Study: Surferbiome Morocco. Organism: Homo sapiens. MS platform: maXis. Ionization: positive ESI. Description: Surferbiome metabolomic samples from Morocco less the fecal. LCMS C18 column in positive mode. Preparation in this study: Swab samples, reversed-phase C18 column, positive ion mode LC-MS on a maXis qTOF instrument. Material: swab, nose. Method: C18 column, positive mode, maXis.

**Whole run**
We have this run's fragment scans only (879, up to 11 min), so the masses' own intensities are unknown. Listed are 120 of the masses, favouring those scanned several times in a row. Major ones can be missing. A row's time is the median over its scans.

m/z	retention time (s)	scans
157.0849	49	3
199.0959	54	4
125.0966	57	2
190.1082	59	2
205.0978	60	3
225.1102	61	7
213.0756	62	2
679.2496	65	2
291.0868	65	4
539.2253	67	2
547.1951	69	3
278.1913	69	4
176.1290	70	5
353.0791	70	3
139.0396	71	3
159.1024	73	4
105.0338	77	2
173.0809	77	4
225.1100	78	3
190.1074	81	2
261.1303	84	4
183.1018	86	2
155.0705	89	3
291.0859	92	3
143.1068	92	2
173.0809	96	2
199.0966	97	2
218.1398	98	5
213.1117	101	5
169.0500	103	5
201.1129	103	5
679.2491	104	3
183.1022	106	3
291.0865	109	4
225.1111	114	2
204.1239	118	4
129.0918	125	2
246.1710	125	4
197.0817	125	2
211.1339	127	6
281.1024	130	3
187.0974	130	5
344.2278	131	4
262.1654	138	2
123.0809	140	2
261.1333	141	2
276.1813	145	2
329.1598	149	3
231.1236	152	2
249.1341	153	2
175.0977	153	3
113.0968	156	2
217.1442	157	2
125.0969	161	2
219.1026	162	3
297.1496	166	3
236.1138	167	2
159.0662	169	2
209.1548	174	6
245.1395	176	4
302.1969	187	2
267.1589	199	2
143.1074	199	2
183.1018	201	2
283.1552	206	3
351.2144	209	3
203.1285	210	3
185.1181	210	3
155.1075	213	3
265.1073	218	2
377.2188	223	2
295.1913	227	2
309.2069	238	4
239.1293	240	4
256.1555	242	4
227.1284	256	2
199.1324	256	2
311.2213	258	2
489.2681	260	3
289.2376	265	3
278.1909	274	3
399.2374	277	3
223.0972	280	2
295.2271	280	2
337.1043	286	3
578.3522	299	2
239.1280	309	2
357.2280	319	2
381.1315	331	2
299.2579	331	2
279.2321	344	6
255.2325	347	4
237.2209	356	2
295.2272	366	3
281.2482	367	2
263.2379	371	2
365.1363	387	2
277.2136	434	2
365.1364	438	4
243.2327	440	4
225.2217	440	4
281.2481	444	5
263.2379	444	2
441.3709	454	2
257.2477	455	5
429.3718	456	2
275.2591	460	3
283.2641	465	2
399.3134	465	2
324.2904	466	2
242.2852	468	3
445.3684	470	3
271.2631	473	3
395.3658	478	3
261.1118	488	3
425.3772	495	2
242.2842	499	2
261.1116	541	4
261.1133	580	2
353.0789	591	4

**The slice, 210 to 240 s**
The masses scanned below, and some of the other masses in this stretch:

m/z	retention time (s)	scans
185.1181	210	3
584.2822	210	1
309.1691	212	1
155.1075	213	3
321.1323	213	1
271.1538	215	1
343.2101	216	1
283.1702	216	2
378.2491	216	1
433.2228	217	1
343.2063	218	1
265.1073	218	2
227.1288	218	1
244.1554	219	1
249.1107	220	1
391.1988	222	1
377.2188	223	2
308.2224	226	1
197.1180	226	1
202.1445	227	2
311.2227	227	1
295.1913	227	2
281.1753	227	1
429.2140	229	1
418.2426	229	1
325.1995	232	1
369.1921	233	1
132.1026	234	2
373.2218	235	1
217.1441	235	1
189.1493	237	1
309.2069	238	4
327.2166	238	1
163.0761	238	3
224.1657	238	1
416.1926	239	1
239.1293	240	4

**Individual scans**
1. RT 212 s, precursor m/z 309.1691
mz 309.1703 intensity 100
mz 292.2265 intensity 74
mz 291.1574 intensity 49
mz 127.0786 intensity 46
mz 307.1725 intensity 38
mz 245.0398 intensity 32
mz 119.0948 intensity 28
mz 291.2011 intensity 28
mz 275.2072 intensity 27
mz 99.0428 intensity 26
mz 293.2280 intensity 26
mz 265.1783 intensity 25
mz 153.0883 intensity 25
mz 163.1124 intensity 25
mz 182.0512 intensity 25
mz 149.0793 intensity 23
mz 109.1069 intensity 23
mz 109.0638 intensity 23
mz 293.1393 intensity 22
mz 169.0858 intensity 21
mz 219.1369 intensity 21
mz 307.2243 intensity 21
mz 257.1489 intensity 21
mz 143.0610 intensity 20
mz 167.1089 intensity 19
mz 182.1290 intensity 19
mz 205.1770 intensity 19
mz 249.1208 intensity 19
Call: Best ion formula, uncertain: C17H25O5+. The call may need more than this one scan. Much of the strong signal is not assigned to this ion.

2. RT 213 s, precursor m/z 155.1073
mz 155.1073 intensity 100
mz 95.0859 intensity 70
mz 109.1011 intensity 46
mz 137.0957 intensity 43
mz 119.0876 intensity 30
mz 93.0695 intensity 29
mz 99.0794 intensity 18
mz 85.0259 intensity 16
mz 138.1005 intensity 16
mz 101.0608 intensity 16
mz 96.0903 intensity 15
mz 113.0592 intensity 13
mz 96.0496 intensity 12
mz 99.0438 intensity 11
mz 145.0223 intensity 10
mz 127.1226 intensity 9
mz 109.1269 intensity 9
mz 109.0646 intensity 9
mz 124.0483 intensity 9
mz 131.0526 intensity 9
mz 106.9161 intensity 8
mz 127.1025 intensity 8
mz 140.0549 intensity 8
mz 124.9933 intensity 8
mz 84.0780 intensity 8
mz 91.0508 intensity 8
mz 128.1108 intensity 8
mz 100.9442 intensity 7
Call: Ion C9H15O2+, likely [M+H]+ of C9H14O2; structure open. Confidence 0.79.
Ranked candidates for C9H14O2 [M+H]+: 19% Octahydrocoumarin, trans-(-)-, O=C1CCC2CCCCC2O1; 12% Godecke, O=C1CC2(CCCCC2)CO1; 9% 5-(1-methylcyclobutyl)oxolan-2-one, CC1(C2CCC(=O)O2)CCC1; 4% 8-methyl-2-oxaspiro[4.4]nonan-3-one, CC1CCC2(COC(=O)C2)C1; 56% other
Peak formulas, by exact mass: 93.0695: C7H9+ (C2H6O2 lost); 95.0859: C7H11+ (C2H4O2 lost); 99.0438: C5H7O2+ (C4H8 lost); 101.0608: C5H9O2+ (C4H6 lost); 109.0646: C7H9O+ (C2H6O lost); 109.1011: C8H13+ (CH2O2 lost); 113.0592: C6H9O2+ (C3H6 lost); 119.0876: C9H11+ (2 H2O lost); 137.0957: C9H13O+ (H2O lost); 155.1073: precursor

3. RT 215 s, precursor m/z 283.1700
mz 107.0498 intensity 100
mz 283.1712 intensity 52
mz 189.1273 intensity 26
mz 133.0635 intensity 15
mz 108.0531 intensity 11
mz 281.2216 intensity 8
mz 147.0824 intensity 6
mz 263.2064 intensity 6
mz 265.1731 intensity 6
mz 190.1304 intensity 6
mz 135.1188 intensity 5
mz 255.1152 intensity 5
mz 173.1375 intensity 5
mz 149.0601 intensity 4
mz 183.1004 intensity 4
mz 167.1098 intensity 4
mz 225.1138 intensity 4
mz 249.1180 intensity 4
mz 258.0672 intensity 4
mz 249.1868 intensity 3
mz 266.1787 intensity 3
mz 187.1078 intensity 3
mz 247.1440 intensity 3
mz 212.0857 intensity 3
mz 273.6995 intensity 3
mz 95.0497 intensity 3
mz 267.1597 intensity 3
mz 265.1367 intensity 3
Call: Best ion formula, uncertain: C19H23O2+. A better scan would help confirm this. Confidence 0.80.
Peak formulas, by exact mass: 107.0498: C7H7O+; 135.1188: C10H15+; 147.0824: C10H11O+; 149.0601: C9H9O2+; 189.1273: C13H17O+ (C6H6O lost); 283.1712: precursor

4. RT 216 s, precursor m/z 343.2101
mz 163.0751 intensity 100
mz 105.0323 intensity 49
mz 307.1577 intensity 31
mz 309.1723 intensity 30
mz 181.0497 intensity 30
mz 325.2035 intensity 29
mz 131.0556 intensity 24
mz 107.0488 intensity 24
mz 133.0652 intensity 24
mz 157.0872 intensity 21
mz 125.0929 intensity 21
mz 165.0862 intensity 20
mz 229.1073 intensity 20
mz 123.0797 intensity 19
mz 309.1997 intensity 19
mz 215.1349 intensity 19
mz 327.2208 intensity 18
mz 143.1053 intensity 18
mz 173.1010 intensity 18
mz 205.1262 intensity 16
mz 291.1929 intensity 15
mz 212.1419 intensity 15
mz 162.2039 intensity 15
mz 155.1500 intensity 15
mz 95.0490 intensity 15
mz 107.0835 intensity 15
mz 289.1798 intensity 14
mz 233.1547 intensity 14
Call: Mass differences fit 3 H2O to 289.1798.

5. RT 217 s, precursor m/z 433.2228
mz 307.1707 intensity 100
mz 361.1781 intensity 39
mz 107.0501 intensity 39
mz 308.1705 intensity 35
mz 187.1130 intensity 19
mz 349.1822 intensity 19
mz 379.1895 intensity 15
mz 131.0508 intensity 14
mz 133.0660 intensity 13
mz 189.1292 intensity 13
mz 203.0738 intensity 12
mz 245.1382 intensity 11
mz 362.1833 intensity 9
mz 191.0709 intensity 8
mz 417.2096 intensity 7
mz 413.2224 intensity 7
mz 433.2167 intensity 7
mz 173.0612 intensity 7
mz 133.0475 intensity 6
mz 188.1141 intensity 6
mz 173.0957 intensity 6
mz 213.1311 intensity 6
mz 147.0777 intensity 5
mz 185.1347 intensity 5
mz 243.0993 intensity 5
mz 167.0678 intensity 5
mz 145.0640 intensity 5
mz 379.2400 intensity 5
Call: Ion C24H33O7+, likely [M+H]+ of C24H32O7; structure open. A better scan would help confirm this. Confidence 0.89.
Peak formulas, by exact mass: 107.0501: C7H7O+; 131.0508: C9H7O+; 133.0660: C9H9O+; 173.0612: C11H9O2+; 185.1347: C14H17+; 187.1130: C13H15O+; 189.1292: C13H17O+; 191.0709: C11H11O3+; 203.0738: C12H11O3+; 213.1311: C15H17O+; 245.1382: C12H21O5+; 307.1707: C21H23O2+; 349.1822: C23H25O3+

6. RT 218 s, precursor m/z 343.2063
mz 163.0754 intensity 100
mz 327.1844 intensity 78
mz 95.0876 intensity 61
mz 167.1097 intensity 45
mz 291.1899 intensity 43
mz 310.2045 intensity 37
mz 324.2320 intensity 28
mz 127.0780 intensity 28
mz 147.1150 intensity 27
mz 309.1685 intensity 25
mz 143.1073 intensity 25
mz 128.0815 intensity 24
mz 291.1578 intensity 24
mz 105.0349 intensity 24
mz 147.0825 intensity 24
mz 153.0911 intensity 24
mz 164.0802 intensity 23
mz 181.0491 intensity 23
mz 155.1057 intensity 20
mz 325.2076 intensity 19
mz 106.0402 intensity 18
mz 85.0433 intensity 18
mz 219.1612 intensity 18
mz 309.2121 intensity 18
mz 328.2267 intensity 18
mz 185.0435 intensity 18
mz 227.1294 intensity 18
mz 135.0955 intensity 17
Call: By mass alone: 127.0780 C7H11O2+, 95.0876 C7H11+.

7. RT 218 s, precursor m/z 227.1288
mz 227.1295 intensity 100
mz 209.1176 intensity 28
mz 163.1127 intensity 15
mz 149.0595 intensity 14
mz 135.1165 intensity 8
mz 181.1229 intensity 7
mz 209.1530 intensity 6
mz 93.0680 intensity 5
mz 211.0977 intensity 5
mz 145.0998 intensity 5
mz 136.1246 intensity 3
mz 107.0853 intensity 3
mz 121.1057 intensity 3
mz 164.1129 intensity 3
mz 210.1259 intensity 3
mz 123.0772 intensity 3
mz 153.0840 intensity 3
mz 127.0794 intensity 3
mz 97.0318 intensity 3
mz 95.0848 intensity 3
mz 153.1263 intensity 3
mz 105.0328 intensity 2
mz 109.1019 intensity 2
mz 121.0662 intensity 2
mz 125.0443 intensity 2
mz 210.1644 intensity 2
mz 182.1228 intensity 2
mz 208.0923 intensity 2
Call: Ion C12H19O4+, likely [M+H]+ of C12H18O4; structure open. Confidence 0.90.
Peak formulas, by exact mass: 95.0848: C7H11+; 105.0328: C7H5O+; 107.0853: C8H11+; 109.1019: C8H13+; 121.0662: C8H9O+; 135.1165: C10H15+ (C2H4O4 lost); 149.0595: C9H9O2+; 163.1127: C11H15O+ (CH2O2 + H2O lost); 181.1229: C11H17O2+ (CH2O2 lost); 209.1176: C12H17O3+ (H2O lost); 211.0977: C11H15O4+ (CH4 lost); 227.1295: precursor

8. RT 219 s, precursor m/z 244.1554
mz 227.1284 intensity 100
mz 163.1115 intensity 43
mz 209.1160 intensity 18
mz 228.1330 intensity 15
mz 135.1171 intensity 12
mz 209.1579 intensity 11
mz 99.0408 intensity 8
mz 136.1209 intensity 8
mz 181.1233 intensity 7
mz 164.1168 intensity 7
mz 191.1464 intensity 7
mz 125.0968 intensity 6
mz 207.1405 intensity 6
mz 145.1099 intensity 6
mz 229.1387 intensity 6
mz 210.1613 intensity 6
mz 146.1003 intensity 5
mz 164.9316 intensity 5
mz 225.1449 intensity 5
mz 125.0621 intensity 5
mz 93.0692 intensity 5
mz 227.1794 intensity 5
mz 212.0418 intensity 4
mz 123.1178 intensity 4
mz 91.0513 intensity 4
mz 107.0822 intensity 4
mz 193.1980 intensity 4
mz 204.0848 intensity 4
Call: Elutes with scan 7, and together they fit one molecule, C12H18O4, as [M+H]+ there and [M+NH4]+ here. That would make the ion C12H22NO4+.
Peak formulas, by exact mass: 93.0692: C7H9+; 123.1178: C9H15+; 125.0621: C7H9O2+; 125.0968: C8H13O+; 135.1171: C10H15+; 163.1115: C11H15O+; 181.1233: C11H17O2+ (CH5NO2 lost); 227.1284: C12H19O4+ (NH3 lost)

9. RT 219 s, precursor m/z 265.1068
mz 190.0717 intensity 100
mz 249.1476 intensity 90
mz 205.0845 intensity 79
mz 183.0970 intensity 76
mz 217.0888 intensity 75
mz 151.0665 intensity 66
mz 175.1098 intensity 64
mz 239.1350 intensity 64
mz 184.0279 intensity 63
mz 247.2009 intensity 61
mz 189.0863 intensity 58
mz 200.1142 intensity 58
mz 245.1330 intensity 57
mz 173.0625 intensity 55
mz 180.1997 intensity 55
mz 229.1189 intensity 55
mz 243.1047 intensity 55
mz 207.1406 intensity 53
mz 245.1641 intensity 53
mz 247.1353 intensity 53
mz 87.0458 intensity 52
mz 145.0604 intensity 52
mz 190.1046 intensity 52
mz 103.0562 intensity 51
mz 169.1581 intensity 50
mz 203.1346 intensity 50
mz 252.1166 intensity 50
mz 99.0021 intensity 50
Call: Best ion formula, uncertain: C14H17O5+. A better scan would help confirm this. Much of the strong signal is not assigned to this ion.

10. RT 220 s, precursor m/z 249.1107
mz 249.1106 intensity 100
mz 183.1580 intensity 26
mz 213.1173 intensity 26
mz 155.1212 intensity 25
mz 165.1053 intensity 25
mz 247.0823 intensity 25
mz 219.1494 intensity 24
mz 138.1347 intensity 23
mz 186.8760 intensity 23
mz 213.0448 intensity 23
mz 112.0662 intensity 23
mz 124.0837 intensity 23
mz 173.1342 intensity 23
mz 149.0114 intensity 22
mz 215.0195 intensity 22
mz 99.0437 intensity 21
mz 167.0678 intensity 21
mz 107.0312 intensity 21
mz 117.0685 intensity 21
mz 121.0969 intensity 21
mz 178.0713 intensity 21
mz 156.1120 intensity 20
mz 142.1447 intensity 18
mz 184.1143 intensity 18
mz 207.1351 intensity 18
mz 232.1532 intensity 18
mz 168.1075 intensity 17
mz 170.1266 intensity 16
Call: Comes out with scan 7, and the two masses fit one molecule, C12H18O4, as [M+H]+ there and [M+Na]+ here. The ion is then C12H18NaO4+.

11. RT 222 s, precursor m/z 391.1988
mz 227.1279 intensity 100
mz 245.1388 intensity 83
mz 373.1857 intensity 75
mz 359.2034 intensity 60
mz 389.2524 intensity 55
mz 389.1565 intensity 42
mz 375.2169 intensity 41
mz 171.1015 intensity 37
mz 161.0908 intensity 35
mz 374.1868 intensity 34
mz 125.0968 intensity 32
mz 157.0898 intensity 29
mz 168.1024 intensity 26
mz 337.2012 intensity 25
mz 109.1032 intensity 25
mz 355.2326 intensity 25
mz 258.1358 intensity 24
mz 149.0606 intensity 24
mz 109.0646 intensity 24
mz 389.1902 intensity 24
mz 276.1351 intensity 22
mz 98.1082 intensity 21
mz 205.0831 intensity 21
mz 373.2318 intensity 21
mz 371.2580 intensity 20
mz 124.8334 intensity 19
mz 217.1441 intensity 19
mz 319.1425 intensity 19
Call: Mass differences fit C6H10O4 to 245.1388. By mass alone: 109.1032 C8H13+.

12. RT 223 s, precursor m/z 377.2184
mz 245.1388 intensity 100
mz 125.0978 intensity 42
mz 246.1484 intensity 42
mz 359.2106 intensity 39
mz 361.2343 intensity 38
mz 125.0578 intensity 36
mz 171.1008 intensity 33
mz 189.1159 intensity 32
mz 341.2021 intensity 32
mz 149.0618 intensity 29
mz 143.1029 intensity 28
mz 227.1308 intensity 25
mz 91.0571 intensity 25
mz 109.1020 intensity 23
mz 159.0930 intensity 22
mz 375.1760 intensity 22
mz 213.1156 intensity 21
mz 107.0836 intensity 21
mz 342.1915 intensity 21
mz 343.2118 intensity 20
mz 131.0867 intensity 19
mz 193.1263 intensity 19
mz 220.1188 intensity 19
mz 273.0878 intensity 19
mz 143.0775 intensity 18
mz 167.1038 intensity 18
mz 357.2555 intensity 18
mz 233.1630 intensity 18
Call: Best ion formula, uncertain: C18H33O8+. The call may need more than this one scan. Much of the strong signal is not assigned to this ion.

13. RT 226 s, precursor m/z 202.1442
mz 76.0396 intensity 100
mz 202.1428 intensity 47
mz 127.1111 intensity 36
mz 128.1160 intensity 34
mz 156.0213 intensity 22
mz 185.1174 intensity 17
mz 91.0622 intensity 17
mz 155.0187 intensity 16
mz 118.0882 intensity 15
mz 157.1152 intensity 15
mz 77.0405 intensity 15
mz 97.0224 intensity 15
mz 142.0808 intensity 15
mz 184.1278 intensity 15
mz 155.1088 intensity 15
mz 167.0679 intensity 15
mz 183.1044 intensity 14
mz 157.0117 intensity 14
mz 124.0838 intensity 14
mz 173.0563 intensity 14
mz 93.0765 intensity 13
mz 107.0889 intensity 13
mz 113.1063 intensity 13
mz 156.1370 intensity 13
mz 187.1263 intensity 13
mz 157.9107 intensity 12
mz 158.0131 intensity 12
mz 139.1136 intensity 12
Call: Ion C10H20NO3+, likely [M+H]+ of C10H19NO3; structure open.

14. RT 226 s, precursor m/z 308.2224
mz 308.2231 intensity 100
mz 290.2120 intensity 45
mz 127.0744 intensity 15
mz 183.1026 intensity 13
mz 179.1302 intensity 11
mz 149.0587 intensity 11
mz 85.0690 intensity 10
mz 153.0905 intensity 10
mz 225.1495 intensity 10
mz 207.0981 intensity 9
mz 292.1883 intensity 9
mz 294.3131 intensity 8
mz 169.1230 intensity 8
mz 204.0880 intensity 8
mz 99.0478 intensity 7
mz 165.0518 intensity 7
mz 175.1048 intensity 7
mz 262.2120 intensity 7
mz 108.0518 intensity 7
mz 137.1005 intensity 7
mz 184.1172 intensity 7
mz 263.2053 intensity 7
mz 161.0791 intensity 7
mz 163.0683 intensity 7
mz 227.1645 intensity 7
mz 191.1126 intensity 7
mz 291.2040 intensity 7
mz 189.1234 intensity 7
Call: Best ion formula, uncertain: C18H30NO3+. A better scan would help confirm this.

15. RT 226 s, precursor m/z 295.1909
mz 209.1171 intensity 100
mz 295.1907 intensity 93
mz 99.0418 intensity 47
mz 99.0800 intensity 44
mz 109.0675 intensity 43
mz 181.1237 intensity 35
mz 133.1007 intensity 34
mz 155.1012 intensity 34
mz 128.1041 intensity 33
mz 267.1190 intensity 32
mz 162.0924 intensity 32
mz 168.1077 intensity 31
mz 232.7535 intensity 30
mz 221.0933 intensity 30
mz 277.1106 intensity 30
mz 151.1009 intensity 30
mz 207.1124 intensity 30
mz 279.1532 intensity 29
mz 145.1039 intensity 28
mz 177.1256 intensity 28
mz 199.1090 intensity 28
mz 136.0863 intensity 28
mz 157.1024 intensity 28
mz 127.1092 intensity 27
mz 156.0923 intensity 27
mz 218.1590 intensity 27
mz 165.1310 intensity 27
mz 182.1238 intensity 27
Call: Best ion formula, uncertain: C17H27O4+. A better scan would help confirm this. Much of the strong signal is not assigned to this ion.

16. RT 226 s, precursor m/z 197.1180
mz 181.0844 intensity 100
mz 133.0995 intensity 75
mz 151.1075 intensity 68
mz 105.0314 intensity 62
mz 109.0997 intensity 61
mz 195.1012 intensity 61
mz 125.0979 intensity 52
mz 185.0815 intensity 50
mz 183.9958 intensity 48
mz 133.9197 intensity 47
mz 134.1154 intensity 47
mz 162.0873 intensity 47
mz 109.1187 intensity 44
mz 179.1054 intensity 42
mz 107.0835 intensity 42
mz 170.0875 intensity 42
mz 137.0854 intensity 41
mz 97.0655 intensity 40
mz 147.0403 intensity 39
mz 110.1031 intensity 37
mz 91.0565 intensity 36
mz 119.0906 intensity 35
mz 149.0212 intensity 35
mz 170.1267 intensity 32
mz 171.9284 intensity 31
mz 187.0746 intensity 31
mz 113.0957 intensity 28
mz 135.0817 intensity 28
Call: Best ion formula, uncertain: C11H17O3+. Much of the strong signal is not assigned to this ion.

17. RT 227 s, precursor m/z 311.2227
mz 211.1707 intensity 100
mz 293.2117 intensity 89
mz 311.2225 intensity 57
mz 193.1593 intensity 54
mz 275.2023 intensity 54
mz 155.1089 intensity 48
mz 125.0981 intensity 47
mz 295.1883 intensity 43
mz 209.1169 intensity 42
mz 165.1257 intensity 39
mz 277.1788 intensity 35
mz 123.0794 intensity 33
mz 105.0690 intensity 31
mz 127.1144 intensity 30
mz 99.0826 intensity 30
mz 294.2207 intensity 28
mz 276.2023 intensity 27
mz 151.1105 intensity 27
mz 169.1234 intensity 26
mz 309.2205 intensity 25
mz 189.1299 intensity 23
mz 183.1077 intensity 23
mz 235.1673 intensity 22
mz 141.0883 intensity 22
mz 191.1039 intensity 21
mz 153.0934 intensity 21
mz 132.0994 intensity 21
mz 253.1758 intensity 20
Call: The ion is C18H31O4+. Confidence 0.99.
Peak formulas, by exact mass: 99.0826: C6H11O+; 125.0981: C8H13O+; 127.1144: C8H15O+; 153.0934: C9H13O2+; 155.1089: C9H15O2+; 169.1234: C10H17O2+; 193.1593: C13H21O+; 209.1169: C12H17O3+; 211.1707: C13H23O2+; 275.2023: C18H27O2+ (2 H2O lost); 293.2117: C18H29O3+ (H2O lost)

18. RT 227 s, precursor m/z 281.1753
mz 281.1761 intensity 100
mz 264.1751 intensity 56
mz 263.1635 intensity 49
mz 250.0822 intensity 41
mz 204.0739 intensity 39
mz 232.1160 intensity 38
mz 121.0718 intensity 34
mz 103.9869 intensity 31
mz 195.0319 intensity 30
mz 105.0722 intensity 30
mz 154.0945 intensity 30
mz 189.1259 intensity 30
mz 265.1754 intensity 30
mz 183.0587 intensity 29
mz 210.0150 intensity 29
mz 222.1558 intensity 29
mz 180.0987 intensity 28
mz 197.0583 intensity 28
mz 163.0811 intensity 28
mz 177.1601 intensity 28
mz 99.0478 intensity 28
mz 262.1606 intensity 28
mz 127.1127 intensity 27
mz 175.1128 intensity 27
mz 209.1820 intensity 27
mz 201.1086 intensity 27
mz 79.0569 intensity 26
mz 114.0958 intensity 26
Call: Best ion formula, uncertain: C16H25O4+. A better scan would help confirm this. Much of the strong signal is not assigned to this ion.

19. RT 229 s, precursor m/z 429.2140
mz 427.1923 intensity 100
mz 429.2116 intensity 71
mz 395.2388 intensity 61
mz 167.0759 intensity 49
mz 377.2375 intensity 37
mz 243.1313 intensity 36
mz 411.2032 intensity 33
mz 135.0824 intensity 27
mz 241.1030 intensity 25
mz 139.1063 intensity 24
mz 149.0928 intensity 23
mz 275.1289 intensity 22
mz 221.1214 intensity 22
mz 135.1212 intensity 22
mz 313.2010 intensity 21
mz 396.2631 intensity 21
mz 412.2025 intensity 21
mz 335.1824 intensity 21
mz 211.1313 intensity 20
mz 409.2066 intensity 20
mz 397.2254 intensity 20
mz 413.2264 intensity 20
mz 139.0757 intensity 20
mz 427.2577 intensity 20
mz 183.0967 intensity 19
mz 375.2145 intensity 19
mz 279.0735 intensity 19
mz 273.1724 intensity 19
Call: Mass differences fit H2O to 411.2032, HF to 409.2066.

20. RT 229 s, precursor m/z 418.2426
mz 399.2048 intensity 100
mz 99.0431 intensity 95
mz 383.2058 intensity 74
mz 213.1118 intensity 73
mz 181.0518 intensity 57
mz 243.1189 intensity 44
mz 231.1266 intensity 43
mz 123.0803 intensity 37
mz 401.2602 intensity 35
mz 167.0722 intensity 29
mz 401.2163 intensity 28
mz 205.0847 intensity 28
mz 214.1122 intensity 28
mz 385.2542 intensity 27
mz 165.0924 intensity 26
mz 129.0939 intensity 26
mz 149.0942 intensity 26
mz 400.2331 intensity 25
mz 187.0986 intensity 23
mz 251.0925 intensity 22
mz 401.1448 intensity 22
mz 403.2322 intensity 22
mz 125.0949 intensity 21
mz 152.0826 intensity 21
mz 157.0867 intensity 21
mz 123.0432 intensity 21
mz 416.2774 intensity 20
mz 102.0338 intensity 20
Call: Mass differences fit NH3 to 401.2163, H2O to 400.2331, H2O + NH3 to 383.2058.

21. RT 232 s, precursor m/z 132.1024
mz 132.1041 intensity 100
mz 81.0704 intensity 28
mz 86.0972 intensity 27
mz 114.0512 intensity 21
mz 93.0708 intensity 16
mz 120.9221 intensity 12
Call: Ion C6H14NO2+, likely [M+H]+ of C6H13NO2; structure open.

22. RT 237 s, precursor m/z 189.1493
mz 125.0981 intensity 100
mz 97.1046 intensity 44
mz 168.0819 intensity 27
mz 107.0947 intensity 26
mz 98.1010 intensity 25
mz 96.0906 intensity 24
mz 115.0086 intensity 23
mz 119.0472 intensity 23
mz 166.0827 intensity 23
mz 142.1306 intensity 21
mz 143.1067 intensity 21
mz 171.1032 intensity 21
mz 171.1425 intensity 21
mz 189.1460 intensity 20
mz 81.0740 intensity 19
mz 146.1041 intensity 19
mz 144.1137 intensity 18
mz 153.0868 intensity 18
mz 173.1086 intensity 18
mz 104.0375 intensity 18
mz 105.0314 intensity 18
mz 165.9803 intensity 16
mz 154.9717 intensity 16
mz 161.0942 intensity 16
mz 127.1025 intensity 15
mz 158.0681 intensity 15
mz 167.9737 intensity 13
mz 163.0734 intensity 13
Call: Best ion formula, uncertain: C10H21O3+. Much of the strong signal is not assigned to this ion.

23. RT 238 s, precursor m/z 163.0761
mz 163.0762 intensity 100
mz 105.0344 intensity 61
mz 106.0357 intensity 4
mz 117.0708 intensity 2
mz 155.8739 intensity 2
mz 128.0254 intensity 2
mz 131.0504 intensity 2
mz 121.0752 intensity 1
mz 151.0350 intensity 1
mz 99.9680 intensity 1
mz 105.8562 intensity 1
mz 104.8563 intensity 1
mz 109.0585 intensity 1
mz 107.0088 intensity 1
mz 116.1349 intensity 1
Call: The ion is C10H11O2+. May be an in-source fragment. Confidence 1.00.
Peak formulas, by exact mass: 105.0344: C7H5O+ (C3H6O lost); 163.0762: precursor

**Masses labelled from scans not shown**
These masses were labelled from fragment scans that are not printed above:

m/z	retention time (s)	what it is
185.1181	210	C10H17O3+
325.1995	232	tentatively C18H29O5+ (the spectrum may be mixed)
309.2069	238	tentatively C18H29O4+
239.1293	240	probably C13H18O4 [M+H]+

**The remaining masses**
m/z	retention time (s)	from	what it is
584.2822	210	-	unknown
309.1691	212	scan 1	tentatively C17H25O5+ (the spectrum may be mixed)
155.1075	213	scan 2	probably C9H14O2 [M+H]+
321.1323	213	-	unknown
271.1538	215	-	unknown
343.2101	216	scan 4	unknown
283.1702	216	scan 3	tentatively C19H23O2+
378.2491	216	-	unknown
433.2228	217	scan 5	probably C24H32O7 [M+H]+
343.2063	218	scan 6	unknown
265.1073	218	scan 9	tentatively C14H17O5+ (the spectrum may be mixed)
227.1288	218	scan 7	probably C12H18O4 [M+H]+
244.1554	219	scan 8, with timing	probably [M+NH4]+ of the molecule that gives 227.1288 (C12H18O4)
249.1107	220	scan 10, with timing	probably [M+Na]+ of the molecule that gives 227.1288 (C12H18O4)
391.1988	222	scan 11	unknown
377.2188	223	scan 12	tentatively C18H33O8+ (the spectrum may be mixed)
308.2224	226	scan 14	tentatively C18H30NO3+
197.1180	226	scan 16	tentatively C11H17O3+ (the spectrum may be mixed)
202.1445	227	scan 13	probably C10H19NO3 [M+H]+
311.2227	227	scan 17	C18H31O4+
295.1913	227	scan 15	tentatively C17H27O4+ (the spectrum may be mixed)
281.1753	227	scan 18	tentatively C16H25O4+ (the spectrum may be mixed)
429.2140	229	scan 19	unknown
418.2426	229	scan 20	unknown
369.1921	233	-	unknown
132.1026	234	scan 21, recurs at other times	probably C6H13NO2 [M+H]+ (perhaps background, or a peak's tail)
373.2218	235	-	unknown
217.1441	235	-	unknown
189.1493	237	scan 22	tentatively C10H21O3+ (the spectrum may be mixed)
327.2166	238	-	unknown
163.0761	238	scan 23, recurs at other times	C10H11O2+ (perhaps background, or a peak's tail)
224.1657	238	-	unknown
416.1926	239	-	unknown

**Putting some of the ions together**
- At 218 s, 3 masses probably come from one molecule, C12H18O4: 227.1288 [M+H]+, 249.1107 [M+Na]+ and 244.1554 [M+NH4]+.